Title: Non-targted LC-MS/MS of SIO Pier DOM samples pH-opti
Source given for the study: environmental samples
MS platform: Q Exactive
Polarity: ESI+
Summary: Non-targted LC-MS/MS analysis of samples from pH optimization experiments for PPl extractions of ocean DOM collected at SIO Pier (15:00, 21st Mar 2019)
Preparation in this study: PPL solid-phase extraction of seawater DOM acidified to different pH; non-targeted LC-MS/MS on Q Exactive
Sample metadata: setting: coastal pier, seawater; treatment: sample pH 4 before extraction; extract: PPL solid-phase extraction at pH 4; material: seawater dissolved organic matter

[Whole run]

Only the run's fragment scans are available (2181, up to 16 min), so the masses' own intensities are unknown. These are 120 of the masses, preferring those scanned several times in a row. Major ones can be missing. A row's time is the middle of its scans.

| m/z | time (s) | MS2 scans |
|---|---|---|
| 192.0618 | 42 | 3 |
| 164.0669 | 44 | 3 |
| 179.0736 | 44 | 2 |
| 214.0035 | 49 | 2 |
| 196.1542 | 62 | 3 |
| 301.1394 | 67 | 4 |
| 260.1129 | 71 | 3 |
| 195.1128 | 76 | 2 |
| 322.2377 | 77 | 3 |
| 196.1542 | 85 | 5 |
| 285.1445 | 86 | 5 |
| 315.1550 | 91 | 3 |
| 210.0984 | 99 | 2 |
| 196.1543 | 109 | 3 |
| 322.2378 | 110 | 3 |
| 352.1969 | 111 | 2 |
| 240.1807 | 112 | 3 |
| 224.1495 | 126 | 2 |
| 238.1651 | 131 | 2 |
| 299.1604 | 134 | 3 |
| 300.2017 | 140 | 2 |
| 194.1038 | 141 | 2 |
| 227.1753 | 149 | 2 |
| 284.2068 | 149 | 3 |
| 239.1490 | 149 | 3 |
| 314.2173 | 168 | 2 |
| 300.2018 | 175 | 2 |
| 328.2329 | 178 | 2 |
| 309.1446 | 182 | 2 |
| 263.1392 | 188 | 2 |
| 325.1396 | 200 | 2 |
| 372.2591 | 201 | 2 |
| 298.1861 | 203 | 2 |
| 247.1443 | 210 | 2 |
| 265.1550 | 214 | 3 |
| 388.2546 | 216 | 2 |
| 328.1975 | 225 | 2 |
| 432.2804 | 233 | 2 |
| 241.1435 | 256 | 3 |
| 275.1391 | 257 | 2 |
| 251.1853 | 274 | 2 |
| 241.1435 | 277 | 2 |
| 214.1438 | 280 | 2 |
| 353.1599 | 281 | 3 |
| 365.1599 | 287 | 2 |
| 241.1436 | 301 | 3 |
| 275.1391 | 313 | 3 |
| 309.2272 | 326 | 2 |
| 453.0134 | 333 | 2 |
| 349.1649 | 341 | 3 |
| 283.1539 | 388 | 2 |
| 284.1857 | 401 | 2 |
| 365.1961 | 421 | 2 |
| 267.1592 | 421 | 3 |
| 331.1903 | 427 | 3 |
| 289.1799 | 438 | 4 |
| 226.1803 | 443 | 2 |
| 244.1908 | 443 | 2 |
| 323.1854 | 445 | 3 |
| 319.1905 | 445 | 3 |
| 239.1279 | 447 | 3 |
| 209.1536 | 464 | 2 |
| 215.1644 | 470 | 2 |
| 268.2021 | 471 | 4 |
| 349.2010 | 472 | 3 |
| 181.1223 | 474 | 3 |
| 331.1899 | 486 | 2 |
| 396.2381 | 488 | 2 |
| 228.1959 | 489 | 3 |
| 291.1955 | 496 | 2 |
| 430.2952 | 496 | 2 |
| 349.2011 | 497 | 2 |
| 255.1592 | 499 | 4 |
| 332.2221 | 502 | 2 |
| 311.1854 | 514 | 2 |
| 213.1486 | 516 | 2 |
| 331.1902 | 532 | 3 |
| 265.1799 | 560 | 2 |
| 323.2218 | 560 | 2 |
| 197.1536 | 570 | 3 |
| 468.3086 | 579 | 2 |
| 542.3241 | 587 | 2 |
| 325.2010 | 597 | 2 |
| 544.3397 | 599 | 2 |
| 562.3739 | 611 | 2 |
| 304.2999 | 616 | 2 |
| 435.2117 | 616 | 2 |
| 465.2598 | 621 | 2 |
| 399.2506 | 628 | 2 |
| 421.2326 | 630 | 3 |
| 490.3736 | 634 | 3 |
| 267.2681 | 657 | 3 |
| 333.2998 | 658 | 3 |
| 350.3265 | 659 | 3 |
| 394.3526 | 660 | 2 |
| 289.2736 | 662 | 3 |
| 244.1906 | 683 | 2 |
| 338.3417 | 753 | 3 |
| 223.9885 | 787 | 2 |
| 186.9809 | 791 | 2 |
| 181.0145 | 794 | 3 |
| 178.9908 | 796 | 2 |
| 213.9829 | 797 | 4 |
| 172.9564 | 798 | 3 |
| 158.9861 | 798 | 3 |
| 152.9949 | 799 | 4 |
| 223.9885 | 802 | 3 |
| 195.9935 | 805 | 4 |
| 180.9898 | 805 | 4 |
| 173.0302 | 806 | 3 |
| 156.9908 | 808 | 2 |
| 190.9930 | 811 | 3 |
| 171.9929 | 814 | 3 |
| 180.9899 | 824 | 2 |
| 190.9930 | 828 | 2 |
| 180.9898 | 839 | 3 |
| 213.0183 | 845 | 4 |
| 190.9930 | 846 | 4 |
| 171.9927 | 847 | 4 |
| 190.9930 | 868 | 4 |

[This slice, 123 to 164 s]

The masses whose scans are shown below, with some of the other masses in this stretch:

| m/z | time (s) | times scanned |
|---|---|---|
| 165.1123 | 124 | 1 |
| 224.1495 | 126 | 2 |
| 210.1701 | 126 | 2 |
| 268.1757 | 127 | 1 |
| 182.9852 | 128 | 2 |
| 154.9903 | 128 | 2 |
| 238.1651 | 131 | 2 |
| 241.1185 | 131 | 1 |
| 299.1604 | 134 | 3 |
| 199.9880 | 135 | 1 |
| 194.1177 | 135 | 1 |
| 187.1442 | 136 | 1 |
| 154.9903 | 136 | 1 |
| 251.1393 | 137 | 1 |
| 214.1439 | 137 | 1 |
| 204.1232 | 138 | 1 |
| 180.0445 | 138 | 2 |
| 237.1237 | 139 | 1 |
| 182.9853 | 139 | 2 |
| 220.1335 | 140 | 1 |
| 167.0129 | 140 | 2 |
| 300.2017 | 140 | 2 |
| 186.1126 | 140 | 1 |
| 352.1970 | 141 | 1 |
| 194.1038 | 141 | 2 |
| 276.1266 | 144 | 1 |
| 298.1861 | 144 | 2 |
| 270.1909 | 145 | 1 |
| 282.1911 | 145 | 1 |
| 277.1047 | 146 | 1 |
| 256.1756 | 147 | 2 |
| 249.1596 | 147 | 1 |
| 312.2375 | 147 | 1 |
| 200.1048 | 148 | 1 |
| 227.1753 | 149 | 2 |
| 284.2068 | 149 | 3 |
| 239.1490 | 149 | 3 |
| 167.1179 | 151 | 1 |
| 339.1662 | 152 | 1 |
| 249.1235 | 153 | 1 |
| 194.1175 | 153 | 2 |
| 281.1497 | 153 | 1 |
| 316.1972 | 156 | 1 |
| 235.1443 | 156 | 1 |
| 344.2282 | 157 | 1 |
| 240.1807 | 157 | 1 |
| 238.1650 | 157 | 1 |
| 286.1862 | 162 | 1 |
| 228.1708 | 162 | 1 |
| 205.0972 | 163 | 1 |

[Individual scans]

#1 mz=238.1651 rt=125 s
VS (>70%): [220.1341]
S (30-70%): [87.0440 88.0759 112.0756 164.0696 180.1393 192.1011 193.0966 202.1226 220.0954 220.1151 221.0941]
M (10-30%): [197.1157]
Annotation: Best ion formula, uncertain: C10H24NO5+. The call may need more than this one scan.

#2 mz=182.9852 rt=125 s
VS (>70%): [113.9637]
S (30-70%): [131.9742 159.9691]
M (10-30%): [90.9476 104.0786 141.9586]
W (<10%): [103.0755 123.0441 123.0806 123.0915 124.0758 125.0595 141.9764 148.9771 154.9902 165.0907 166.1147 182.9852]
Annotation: Reads as iron adduct ion (FeC5H7N2O2+). This scan alone may not settle the call. Confidence 0.89.

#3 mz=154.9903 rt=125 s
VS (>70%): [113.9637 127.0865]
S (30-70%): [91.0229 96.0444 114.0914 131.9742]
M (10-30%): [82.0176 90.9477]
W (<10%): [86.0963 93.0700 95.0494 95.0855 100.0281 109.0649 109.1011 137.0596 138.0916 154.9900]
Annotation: Reads as iron adduct ion (FeC4H7N2O+). Confidence 0.86.

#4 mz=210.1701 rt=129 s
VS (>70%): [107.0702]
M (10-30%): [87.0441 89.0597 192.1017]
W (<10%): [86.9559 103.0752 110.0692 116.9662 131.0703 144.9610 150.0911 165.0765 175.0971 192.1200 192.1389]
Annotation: Best ion formula, uncertain: C9H24NO4+. Confidence 0.68.
Annotated peaks:
107.0702 C4H11O3+
103.0752 C5H11O2+
89.0597 C4H9O2+
87.0441 C4H7O2+

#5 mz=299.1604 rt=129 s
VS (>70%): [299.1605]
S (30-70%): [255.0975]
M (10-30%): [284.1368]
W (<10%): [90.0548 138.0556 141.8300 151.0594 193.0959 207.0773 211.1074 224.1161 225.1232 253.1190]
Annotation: Likely formula C14H22N2O5 ([M+H]+, ion C14H23N2O5+). Confidence 0.97. Class: Carboxylic acids and derivatives.
Annotated peaks:
299.1605 C14H23N2O5+ (precursor)
284.1368 C13H20N2O5+•
255.0975 C11H15N2O5+ loss of C3H8
253.1190 C12H17N2O4+ loss of C2H6O
225.1232 C11H17N2O3+ loss of C3H6O2
224.1161 C11H16N2O3+•

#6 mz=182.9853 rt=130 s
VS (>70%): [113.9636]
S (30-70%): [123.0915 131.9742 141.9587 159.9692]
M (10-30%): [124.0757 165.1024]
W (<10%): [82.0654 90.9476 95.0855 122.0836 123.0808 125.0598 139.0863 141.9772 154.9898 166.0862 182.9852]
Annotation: Reads as iron adduct ion (FeC5H7N2O2+). This scan alone may not settle the call. Confidence 0.89.

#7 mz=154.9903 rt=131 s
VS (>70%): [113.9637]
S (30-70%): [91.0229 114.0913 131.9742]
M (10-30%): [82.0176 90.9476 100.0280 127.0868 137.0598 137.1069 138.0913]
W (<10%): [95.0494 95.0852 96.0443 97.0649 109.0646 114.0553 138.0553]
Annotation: Reads as iron adduct ion (FeC4H7N2O+). This scan alone may not settle the call. Confidence 0.84.

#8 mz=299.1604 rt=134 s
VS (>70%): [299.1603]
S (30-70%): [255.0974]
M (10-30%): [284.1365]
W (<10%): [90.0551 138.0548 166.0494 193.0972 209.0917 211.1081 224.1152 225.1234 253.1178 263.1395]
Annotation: Likely formula C14H22N2O5 ([M+H]+, ion C14H23N2O5+). Confidence 0.97.
Annotated peaks:
299.1603 C14H23N2O5+ (precursor)
284.1365 C13H20N2O5+•
255.0974 C11H15N2O5+ loss of C3H8
253.1178 C12H17N2O4+ loss of C2H6O
225.1234 C11H17N2O3+ loss of C3H6O2
224.1152 C11H16N2O3+•
166.0494 C8H8NO3+

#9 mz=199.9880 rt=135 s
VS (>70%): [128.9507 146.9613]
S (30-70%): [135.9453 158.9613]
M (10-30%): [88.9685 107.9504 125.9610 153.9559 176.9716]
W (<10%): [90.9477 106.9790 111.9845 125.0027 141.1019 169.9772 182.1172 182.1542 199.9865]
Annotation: Likely inorganic or metal-containing ion. Confidence 0.80.

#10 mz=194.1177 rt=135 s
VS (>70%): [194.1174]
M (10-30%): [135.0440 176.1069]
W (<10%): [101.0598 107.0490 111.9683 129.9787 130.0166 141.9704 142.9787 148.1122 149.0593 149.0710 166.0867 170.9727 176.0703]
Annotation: Likely formula C11H15NO2 ([M+H]+, ion C11H16NO2+). Confidence 0.83.
Candidates for C11H15NO2 [M+H]+, with the chance of each:
13% 2-phenyl-2-(propylamino)acetic acid, CCCNC(C(=O)O)c1ccccc1
7% 2-phenyl-2-(trimethylazaniumyl)acetate, C[N+](C)(C)C(C(=O)[O-])c1ccccc1
80% something else
Annotated peaks:
194.1174 C11H16NO2+ (precursor)
176.1069 C11H14NO+ loss of H2O
148.1122 C10H14N+ loss of CH2O2
135.0440 C8H7O2+ loss of C3H9N
107.0490 C7H7O+ loss of C4H9NO

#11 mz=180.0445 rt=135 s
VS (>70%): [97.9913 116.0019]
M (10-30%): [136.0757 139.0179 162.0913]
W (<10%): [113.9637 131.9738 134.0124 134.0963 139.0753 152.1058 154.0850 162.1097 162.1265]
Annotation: Reads as calcium adduct ion (CaC6H10N3O+). Confidence 0.90.

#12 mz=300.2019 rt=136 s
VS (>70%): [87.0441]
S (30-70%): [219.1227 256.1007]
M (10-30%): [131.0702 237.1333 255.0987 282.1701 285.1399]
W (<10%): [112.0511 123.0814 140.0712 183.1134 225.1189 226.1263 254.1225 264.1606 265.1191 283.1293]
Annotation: Tentatively Hexaethylene glycol, OCCOCCOCCOCCOCCOCCO or a related isomer (C12H26O7, [M+NH4]+). This scan alone may not settle the call. Confidence 0.53.
Candidates for C12H26O7 [M+NH4]+, with the chance of each:
47% Hexaethylene glycol, OCCOCCOCCOCCOCCOCCO
11% CC(O)OCCOCCOCCOCCOCCO
42% something else
Annotated peaks:
237.1333 C10H21O6+
219.1227 C10H19O5+
131.0702 C6H11O3+
87.0441 C4H7O2+

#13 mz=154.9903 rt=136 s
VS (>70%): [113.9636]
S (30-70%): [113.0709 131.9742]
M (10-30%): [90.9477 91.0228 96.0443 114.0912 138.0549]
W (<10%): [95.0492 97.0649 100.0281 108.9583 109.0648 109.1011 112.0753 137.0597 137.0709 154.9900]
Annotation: Likely inorganic or metal-containing ion. Confidence 0.80.

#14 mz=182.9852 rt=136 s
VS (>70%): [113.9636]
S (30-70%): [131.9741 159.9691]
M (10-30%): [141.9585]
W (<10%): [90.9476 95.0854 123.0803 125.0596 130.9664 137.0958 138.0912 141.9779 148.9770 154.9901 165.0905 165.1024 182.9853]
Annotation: Reads as iron adduct ion (FeC5H7N2O2+). This scan alone may not settle the call. Confidence 0.92.

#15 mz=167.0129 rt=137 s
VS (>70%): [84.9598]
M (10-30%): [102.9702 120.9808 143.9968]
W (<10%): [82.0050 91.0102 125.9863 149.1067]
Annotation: Likely inorganic or metal-containing ion. Confidence 0.80.

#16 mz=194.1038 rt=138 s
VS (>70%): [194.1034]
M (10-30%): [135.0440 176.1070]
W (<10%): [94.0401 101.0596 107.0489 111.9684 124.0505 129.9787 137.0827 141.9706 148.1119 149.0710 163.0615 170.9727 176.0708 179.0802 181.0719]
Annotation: Best ion formula, uncertain: C8H12N5O+. The call may need more than this one scan.

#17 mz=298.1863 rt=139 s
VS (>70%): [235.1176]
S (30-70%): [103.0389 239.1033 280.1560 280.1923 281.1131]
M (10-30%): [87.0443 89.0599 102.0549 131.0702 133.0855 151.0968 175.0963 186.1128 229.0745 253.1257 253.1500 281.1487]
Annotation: Likely formula C12H24O7 ([M+NH4]+, ion C12H28NO7+). This scan alone may not settle the call. Confidence 0.74.
Candidates for C12H24O7 [M+NH4]+, with the chance of each:
21% CCOC(=O)COCCOCCOCCOCCO
79% something else
Annotated peaks:
235.1176 C10H19O6+
186.1128 C9H16NO3+
151.0968 C6H15O4+
133.0855 C6H13O3+
131.0702 C6H11O3+
103.0389 C4H7O3+
89.0599 C4H9O2+
87.0443 C4H7O2+

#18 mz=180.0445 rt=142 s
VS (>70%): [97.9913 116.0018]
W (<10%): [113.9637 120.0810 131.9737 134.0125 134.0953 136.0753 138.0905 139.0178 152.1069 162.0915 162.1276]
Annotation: Reads as calcium adduct ion (CaC6H10N3O+). Confidence 0.90.

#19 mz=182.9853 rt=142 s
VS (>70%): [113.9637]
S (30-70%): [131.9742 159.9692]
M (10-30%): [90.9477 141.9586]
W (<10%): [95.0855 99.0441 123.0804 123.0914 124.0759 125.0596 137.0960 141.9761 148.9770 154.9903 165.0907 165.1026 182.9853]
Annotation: Reads as iron adduct ion (FeC5H7N2O2+). This scan alone may not settle the call. Confidence 0.92.

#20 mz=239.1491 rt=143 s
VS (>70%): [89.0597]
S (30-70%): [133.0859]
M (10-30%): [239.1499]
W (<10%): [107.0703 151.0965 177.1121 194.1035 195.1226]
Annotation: Ion formula C10H23O6+; adduct and structure open. May be an in-source fragment. Confidence 1.00.
Annotated peaks:
239.1499 C10H23O6+ (precursor)
177.1121 C8H17O4+ loss of C2H6O2
133.0859 C6H13O3+
89.0597 C4H9O2+

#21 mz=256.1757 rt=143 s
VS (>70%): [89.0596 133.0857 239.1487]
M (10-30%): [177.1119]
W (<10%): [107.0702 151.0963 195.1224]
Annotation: Best structure, with high confidence: pentaethylene glycol, OCCOCCOCCOCCOCCO (C10H22O6, [M+NH4]+). Confidence 0.91. Class: Organooxygen compounds.
Candidates for C10H22O6 [M+NH4]+, with the chance of each:
91% pentaethylene glycol, OCCOCCOCCOCCOCCO
9% something else
Annotated peaks:
239.1487 C10H23O6+ loss of NH3
195.1224 C8H19O5+ loss of C2H7NO
177.1119 C8H17O4+
151.0963 C6H15O4+
133.0857 C6H13O3+
89.0596 C4H9O2+

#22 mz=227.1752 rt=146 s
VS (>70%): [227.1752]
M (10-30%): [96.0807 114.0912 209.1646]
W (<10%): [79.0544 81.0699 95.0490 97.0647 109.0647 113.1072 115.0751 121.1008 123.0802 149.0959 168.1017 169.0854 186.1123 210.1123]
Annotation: Ion formula C12H23N2O2+; adduct and structure open. Confidence 0.99.
Annotated peaks:
227.1752 C12H23N2O2+ (precursor)
209.1646 C12H21N2O+ loss of H2O
149.0959 C10H13O+
123.0802 C8H11O+
115.0751 C6H11O2+
114.0912 C6H12NO+
113.1072 C6H13N2+
97.0647 C6H9O+
96.0807 C6H10N+
79.0544 C6H7+

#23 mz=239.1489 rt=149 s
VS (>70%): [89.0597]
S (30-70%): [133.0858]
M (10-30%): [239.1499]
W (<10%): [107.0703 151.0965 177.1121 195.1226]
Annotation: Appears at about the same time as scan 21, and together they fit one molecule, C10H22O6, as [M+NH4]+ there and [M+H]+ here. So this ion is probably C10H23O6+.
Annotated peaks:
239.1499 C10H23O6+ (precursor)
177.1121 C8H17O4+ loss of C2H6O2
133.0858 C6H13O3+
89.0597 C4H9O2+

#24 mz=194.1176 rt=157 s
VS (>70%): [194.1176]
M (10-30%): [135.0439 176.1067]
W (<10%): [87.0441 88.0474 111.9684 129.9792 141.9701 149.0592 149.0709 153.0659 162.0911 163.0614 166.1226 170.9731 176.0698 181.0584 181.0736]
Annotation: Likely formula C11H15NO2 ([M+H]+, ion C11H16NO2+). Confidence 0.90.
Annotated peaks:
194.1176 C11H16NO2+ (precursor)
176.1067 C11H14NO+ loss of H2O
166.1226 C10H16NO+ loss of CO
162.0911 C10H12NO+ loss of CH4O
149.0592 C9H9O2+ loss of C2H7N
135.0439 C8H7O2+ loss of C3H9N
87.0441 C4H7O2+

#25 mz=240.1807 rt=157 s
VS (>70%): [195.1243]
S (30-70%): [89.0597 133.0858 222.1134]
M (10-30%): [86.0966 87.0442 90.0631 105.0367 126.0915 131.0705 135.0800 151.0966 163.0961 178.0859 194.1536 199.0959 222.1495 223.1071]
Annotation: Best ion formula, uncertain: C10H26NO5+. The call may need more than this one scan.

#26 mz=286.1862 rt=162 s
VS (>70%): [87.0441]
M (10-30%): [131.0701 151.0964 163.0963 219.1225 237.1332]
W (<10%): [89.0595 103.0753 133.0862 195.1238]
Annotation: Likely formula C11H24O7 ([M+NH4]+, ion C11H28NO7+). Confidence 0.87. Class: Organooxygen compounds.
Candidates for C11H24O7 [M+NH4]+, with the chance of each:
23% COC(O)COCCOCCOCCOCCO
77% something else
Annotated peaks:
237.1332 C10H21O6+
219.1225 C10H19O5+
151.0964 C6H15O4+
131.0701 C6H11O3+
89.0595 C4H9O2+
87.0441 C4H7O2+

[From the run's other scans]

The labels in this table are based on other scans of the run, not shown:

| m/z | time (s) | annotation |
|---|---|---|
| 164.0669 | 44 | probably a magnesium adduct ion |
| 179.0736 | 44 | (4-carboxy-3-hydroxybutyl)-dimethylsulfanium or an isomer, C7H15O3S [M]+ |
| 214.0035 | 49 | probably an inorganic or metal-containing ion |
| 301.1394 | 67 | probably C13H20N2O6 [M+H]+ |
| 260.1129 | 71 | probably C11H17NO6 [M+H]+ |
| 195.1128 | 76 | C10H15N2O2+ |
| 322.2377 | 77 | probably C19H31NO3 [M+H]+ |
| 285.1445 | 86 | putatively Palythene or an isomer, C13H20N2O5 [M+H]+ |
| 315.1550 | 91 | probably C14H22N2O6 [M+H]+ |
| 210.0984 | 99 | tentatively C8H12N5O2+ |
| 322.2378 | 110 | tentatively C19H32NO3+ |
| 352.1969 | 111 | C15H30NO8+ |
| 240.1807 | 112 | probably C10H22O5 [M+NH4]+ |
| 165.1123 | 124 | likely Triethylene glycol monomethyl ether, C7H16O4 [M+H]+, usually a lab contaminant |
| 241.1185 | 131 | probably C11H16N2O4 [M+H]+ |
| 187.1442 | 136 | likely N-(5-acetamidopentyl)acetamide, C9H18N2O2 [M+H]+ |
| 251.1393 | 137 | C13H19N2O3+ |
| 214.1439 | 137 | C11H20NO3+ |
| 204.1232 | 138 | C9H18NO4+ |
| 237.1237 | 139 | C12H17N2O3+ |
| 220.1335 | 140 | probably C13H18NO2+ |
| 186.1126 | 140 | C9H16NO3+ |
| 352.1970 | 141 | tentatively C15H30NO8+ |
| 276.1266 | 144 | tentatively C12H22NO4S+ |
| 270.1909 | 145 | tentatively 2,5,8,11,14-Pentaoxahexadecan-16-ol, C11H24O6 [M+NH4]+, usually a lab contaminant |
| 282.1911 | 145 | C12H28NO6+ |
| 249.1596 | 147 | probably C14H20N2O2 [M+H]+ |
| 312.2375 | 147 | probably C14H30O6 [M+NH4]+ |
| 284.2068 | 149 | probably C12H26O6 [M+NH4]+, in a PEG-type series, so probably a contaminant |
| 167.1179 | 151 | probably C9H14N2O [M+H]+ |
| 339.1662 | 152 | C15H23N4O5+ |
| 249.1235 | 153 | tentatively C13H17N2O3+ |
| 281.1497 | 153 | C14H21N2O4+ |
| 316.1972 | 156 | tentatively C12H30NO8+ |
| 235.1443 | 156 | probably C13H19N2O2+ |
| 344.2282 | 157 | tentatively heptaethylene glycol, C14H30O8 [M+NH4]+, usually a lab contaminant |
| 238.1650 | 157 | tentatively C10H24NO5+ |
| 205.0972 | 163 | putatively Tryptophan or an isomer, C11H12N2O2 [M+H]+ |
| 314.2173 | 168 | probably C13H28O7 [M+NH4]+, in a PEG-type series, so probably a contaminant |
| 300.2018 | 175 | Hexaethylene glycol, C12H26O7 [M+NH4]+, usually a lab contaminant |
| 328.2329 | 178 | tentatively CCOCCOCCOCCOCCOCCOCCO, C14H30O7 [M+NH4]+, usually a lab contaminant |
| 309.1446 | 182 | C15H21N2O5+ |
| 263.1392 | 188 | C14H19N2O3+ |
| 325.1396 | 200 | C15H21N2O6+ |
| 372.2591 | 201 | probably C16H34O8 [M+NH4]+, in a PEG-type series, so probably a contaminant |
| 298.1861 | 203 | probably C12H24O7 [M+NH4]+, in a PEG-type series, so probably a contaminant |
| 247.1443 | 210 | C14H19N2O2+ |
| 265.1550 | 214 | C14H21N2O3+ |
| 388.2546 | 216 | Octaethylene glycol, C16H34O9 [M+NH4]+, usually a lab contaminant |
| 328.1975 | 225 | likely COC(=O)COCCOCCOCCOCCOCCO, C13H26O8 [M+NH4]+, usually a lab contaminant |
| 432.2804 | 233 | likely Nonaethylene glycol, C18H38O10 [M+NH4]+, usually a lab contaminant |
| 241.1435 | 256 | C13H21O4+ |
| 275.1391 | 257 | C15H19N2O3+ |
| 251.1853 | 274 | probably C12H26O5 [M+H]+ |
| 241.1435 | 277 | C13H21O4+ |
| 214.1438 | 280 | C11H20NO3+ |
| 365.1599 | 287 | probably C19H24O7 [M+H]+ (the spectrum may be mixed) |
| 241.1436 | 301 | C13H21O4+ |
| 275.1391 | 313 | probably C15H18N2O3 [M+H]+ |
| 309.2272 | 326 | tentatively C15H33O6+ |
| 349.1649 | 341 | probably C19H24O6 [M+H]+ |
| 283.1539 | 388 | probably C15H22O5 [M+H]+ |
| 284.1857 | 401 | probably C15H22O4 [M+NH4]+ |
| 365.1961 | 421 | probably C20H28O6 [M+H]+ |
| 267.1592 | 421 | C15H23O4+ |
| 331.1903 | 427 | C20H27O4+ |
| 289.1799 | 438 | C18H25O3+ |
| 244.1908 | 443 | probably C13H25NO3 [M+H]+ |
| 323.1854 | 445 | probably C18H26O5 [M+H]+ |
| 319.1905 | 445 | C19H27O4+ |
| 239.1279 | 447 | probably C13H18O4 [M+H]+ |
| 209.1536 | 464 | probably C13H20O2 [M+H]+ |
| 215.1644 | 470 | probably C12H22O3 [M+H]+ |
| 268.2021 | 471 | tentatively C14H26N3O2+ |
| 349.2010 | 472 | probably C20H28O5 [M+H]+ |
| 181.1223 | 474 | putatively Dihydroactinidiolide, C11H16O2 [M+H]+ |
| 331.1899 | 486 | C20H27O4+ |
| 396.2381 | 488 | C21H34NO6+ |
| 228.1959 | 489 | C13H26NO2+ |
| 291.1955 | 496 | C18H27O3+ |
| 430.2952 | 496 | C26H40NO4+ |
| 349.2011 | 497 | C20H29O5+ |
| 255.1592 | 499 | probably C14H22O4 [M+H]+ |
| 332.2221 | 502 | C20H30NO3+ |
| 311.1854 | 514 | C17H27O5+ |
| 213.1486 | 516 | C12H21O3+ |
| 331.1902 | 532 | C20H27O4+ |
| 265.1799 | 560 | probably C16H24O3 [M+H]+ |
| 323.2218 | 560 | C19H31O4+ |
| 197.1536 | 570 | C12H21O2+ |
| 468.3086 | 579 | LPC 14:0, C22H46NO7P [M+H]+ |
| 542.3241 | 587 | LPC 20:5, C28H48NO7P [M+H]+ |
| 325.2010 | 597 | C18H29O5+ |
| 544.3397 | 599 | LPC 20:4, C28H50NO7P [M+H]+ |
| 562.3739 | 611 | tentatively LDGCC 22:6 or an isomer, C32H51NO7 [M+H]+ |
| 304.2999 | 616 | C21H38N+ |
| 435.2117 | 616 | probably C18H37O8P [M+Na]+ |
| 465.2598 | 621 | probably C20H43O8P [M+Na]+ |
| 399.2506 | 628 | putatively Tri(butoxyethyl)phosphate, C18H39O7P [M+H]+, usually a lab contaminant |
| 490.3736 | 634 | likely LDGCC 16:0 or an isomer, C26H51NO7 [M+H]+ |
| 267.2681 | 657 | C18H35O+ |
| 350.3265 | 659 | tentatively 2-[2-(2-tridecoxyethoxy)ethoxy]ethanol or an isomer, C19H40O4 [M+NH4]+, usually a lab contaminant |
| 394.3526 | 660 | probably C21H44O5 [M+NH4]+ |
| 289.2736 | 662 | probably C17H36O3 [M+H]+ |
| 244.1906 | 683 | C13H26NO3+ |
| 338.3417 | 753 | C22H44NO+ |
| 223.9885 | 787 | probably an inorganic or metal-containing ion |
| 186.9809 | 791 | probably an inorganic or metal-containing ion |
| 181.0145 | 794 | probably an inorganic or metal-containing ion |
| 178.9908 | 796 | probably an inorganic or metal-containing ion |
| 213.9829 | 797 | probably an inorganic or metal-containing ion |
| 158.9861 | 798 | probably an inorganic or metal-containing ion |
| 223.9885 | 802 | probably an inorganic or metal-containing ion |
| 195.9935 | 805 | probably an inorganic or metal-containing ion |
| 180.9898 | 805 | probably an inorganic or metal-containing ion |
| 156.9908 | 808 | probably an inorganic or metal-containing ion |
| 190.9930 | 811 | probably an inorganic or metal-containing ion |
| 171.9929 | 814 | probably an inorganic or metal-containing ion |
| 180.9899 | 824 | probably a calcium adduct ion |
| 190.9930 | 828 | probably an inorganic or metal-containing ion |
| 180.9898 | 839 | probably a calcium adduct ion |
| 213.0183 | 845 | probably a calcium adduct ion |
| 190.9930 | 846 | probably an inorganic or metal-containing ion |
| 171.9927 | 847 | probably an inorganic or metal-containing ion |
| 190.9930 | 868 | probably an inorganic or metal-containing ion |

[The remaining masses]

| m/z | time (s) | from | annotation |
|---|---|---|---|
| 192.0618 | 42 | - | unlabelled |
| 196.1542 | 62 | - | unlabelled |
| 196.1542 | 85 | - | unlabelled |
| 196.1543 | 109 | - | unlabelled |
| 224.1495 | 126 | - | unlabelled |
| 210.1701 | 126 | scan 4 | tentatively C9H24NO4+ |
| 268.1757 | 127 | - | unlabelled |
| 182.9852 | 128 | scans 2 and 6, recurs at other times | probably an iron adduct ion (perhaps background, or a peak's tail) |
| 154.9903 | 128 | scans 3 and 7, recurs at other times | probably an iron adduct ion (perhaps background, or a peak's tail) |
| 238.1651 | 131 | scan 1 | tentatively C10H24NO5+ |
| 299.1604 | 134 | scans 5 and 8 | probably C14H22N2O5 [M+H]+ |
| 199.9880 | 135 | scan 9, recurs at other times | probably an inorganic or metal-containing ion (perhaps background, or a peak's tail) |
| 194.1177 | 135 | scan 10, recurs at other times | probably C11H15NO2 [M+H]+ (perhaps background, or a peak's tail) |
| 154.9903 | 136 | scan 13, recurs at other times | probably an inorganic or metal-containing ion (perhaps background, or a peak's tail) |
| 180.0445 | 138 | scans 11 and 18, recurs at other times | probably a calcium adduct ion (perhaps background, or a peak's tail) |
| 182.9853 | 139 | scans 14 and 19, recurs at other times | probably an iron adduct ion (perhaps background, or a peak's tail) |
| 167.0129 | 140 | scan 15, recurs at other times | probably an inorganic or metal-containing ion (perhaps background, or a peak's tail) |
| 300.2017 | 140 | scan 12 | tentatively Hexaethylene glycol or an isomer, C12H26O7 [M+NH4]+, usually a lab contaminant |
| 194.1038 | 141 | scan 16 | tentatively C8H12N5O+ |
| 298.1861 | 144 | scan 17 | probably C12H24O7 [M+NH4]+ |
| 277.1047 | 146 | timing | probably [M+K]+ of the molecule that gives 256.1756 (pentaethylene glycol), usually a lab contaminant |
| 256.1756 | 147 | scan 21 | pentaethylene glycol, C10H22O6 [M+NH4]+, usually a lab contaminant |
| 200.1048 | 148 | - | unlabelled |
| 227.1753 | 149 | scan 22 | C12H23N2O2+ |
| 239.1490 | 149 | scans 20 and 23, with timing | probably [M+H]+ of the molecule that gives 256.1756 (pentaethylene glycol), usually a lab contaminant |
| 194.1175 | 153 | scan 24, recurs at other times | probably C11H15NO2 [M+H]+ (perhaps background, or a peak's tail) |
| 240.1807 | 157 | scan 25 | tentatively C10H26NO5+, in a PEG-type series, so probably a contaminant |
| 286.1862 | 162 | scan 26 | probably C11H24O7 [M+NH4]+ |
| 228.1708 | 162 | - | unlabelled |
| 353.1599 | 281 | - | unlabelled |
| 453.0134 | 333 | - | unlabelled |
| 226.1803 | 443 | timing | probably [M+H-H2O]+ of the molecule that gives 244.1908 (C13H25NO3) |
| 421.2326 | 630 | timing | probably [M+Na]+ of the molecule that gives 399.2506 (putatively Tri(butoxyethyl)phosphate), usually a lab contaminant |
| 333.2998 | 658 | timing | probably [M+H]+ of the molecule that gives 350.3265 (tentatively 2-[2-(2-tridecoxyethoxy)ethoxy]ethanol or an isomer), usually a lab contaminant |
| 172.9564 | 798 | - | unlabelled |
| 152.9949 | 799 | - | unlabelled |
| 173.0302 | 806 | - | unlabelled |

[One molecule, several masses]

- At 147 s, 3 masses probably come from one molecule, pentaethylene glycol (C10H22O6), usually a lab contaminant: 256.1756 [M+NH4]+, 239.1490 [M+H]+ and 277.1047 [M+K]+.
- At 443 s, 2 masses probably come from one molecule, C13H25NO3: 244.1908 [M+H]+ and 226.1803 [M+H-H2O]+.
- At 628 s, 2 masses probably come from one molecule, putatively Tri(butoxyethyl)phosphate (C18H39O7P), usually a lab contaminant: 399.2506 [M+H]+ and 421.2326 [M+Na]+.
- At 659 s, 2 masses probably come from one molecule, tentatively 2-[2-(2-tridecoxyethoxy)ethoxy]ethanol or an isomer (C19H40O4), usually a lab contaminant: 350.3265 [M+NH4]+ and 333.2998 [M+H]+.